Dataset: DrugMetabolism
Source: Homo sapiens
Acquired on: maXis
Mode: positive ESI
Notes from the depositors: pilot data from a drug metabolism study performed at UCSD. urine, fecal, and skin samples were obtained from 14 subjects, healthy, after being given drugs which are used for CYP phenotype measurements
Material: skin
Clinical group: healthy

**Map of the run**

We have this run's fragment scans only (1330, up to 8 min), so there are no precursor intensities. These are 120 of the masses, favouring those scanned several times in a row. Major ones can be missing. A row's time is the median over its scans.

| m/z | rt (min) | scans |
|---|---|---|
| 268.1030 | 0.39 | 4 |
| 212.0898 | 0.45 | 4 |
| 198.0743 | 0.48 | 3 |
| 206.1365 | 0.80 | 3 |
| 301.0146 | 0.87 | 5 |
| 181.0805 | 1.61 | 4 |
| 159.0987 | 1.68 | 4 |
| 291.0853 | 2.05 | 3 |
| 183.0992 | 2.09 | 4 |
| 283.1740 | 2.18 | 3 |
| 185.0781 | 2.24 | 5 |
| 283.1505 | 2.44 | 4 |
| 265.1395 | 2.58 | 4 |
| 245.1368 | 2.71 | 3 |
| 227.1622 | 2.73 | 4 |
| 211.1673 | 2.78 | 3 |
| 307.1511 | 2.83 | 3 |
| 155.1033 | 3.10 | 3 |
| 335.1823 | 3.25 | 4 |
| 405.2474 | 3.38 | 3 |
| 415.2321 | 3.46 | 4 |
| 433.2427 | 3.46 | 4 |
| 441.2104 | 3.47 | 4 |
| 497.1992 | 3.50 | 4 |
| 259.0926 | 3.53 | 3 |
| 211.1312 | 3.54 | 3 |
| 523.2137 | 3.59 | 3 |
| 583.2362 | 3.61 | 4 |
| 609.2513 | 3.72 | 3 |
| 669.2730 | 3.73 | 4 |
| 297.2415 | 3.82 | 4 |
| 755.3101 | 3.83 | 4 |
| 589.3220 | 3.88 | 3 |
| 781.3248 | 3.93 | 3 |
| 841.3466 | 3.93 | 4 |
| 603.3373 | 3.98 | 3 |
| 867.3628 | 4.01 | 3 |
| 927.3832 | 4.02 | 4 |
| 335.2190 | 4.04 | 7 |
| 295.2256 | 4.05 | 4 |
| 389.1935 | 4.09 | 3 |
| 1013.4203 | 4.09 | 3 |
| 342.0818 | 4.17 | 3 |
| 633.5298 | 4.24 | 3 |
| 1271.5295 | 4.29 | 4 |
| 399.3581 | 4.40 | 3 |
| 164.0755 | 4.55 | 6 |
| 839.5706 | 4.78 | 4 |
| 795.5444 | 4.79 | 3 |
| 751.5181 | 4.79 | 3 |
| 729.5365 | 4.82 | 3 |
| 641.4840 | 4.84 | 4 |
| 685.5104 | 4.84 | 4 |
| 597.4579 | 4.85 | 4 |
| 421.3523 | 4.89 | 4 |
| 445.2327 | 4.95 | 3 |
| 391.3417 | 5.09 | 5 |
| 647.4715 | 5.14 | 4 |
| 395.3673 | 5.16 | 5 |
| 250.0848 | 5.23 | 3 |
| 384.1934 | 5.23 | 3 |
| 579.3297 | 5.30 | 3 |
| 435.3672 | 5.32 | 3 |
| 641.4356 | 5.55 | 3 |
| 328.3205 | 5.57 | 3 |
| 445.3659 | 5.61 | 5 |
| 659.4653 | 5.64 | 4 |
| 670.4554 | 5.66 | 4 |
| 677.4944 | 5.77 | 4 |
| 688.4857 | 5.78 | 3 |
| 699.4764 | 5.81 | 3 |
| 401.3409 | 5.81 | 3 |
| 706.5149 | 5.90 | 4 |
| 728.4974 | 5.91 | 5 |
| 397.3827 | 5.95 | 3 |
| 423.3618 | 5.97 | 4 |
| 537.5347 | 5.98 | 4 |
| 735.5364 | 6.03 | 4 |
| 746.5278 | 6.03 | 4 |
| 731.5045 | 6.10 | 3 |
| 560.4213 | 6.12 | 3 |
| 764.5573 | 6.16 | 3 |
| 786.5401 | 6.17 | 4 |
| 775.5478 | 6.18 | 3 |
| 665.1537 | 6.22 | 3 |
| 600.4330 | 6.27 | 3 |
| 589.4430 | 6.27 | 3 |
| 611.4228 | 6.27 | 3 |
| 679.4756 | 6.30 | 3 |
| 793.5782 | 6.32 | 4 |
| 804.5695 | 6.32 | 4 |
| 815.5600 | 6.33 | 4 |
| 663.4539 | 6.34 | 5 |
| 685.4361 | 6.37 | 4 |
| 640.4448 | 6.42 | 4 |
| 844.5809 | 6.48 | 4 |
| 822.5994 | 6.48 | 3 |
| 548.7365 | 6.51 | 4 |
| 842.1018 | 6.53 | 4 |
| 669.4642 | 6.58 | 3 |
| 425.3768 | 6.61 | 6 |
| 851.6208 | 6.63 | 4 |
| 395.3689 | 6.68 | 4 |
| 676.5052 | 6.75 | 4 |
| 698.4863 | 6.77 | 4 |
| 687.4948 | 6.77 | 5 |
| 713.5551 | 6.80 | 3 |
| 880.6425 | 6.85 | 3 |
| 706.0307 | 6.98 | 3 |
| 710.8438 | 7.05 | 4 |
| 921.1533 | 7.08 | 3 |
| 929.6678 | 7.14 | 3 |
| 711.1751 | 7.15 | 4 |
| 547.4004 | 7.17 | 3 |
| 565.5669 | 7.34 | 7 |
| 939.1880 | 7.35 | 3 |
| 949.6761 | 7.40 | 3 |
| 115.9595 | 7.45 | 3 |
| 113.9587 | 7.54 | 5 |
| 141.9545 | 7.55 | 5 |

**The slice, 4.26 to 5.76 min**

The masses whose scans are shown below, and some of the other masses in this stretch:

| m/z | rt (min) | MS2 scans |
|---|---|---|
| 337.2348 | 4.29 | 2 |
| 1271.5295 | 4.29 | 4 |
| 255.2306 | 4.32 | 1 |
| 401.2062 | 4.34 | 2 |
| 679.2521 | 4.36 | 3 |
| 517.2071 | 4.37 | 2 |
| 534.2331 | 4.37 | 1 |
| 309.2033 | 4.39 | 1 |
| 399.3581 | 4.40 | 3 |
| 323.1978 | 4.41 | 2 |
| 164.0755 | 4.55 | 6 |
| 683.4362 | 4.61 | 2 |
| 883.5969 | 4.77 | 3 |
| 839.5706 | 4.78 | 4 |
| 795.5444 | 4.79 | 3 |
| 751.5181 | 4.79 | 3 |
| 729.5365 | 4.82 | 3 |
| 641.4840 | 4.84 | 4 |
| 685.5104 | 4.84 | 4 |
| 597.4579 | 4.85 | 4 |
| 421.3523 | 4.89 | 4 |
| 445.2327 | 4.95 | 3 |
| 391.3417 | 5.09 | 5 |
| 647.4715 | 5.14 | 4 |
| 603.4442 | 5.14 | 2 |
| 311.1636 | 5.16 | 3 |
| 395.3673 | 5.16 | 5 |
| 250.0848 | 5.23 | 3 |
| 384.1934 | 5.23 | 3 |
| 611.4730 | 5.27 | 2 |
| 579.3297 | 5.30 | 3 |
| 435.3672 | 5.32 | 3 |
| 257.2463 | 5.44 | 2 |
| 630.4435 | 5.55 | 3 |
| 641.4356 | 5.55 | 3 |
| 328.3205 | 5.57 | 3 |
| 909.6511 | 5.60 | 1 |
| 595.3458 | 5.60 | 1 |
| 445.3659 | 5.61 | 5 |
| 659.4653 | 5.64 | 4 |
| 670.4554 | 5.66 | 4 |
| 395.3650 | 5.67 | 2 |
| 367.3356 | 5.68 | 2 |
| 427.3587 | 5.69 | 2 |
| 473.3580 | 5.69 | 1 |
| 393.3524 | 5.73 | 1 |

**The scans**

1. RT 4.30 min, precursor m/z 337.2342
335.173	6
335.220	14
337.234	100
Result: Ion formula probably C18H34NaO4+. A better scan would help confirm this.

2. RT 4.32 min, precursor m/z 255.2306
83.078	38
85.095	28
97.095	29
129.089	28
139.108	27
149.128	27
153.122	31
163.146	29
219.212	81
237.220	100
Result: The ion is C16H31O2+. Much of the strong signal is not assigned to this ion.

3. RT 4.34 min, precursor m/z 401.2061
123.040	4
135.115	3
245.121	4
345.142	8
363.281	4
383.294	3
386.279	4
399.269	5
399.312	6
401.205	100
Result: Ion formula probably C22H29N2O5+. The call may need more than this one scan.

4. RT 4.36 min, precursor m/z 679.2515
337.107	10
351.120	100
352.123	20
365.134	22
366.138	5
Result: Ion formula probably C38H40NaO10+. Confidence 0.60.

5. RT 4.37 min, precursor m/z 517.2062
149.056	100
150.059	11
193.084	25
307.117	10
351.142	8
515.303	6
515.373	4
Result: Ion formula probably C27H33O10+. This ion alone may not settle the call. Much of the strong signal is not assigned to this ion.

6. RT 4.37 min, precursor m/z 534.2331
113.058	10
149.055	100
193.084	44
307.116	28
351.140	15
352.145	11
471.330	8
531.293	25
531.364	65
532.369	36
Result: The ion is C27H36NO10+. A better scan would help confirm this.

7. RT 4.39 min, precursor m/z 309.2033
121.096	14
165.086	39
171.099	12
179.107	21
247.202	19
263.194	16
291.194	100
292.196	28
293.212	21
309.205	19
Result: Ion formula probably C18H29O4+. A better scan would help confirm this.

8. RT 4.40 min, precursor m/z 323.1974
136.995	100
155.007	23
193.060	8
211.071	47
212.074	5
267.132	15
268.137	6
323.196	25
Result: Ion formula probably C15H32O5P+. A better scan would help confirm this. Much of the strong signal is not assigned to this ion.

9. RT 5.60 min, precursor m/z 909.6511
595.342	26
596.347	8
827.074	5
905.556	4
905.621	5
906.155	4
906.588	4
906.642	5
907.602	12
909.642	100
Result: Ion formula probably C46H94NaO15+. This ion alone may not settle the call.

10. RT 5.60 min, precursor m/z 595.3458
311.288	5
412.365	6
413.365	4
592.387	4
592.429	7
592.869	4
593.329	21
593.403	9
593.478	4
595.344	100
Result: Ion formula probably C30H52NaO10+. This ion alone may not settle the call.

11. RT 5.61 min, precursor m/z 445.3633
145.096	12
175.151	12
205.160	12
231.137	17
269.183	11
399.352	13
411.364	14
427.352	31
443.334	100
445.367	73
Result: The ion is C29H49O3+. A better scan would help confirm this.

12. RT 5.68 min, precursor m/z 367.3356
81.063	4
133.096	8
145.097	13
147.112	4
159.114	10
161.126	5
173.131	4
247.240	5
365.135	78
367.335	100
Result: The ion is C27H43+.

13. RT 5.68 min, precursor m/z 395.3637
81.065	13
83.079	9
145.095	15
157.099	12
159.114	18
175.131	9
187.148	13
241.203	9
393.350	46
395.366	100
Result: Ion formula probably C29H47+. A better scan would help confirm this.

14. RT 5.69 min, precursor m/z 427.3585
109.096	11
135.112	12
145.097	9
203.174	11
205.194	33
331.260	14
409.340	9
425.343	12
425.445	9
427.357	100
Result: Ion formula probably C29H47O2+.

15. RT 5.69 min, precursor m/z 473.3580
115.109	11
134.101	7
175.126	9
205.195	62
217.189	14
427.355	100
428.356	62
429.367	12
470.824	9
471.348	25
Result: The ion is C30H49O4+. A better scan would help confirm this. Confidence 0.97.
Peak assignments:
429.367 C29H49O2+
427.355 C29H47O2+
205.195 C15H25+

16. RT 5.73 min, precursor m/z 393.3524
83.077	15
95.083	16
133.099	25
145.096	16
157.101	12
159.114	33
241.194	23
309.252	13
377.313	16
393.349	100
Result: The ion is C29H45+. A better scan would help confirm this.

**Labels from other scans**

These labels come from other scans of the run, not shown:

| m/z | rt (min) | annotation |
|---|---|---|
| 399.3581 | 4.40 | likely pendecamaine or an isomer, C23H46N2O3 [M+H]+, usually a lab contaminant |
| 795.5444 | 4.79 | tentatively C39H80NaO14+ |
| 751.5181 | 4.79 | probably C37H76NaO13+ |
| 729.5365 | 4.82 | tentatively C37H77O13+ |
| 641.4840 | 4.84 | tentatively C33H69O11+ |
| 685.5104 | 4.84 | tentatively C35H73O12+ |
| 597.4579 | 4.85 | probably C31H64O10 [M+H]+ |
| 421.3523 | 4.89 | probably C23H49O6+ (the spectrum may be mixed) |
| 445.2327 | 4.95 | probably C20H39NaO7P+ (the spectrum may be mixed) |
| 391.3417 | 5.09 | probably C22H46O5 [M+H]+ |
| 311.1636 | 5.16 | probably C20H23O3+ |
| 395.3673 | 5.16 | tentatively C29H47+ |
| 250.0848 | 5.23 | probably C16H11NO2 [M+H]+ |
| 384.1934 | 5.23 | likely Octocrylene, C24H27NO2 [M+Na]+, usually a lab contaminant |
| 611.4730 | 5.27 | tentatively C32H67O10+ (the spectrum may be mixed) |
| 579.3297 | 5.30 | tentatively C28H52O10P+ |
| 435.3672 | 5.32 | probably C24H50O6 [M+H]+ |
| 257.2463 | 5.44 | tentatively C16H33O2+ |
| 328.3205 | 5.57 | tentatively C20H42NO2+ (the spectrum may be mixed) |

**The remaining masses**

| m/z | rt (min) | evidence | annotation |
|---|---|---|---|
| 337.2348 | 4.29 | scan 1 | tentatively C18H34NaO4+ |
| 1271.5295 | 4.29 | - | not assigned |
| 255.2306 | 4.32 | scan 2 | probably C16H31O2+ (the spectrum may be mixed) |
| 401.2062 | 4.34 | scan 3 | tentatively C22H29N2O5+ |
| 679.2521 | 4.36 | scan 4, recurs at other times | tentatively C38H40NaO10+ (perhaps background, or a peak's tail) |
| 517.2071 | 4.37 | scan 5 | tentatively C27H33O10+ (the spectrum may be mixed) |
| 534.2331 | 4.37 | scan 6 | probably C27H36NO10+ |
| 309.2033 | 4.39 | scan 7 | tentatively C18H29O4+ |
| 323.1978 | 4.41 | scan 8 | tentatively C15H32O5P+ (the spectrum may be mixed) |
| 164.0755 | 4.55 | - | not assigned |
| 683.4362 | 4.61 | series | probably a PEG-type polymer or detergent, one of a series 44.026 Da apart in neutral mass |
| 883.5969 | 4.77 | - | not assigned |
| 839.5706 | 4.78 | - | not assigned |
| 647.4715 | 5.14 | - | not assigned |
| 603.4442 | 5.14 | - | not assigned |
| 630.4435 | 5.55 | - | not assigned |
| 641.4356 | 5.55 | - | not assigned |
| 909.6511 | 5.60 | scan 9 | tentatively C46H94NaO15+ |
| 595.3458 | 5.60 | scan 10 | tentatively C30H52NaO10+ |
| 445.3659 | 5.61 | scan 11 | probably C29H49O3+ |
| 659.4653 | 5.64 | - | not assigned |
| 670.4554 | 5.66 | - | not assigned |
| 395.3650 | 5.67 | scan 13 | tentatively C29H47+ |
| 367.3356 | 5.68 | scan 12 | probably C27H43+ |
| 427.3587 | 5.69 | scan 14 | tentatively C29H47O2+ |
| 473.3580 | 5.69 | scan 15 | probably C30H49O4+ |
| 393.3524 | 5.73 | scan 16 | probably C29H45+ |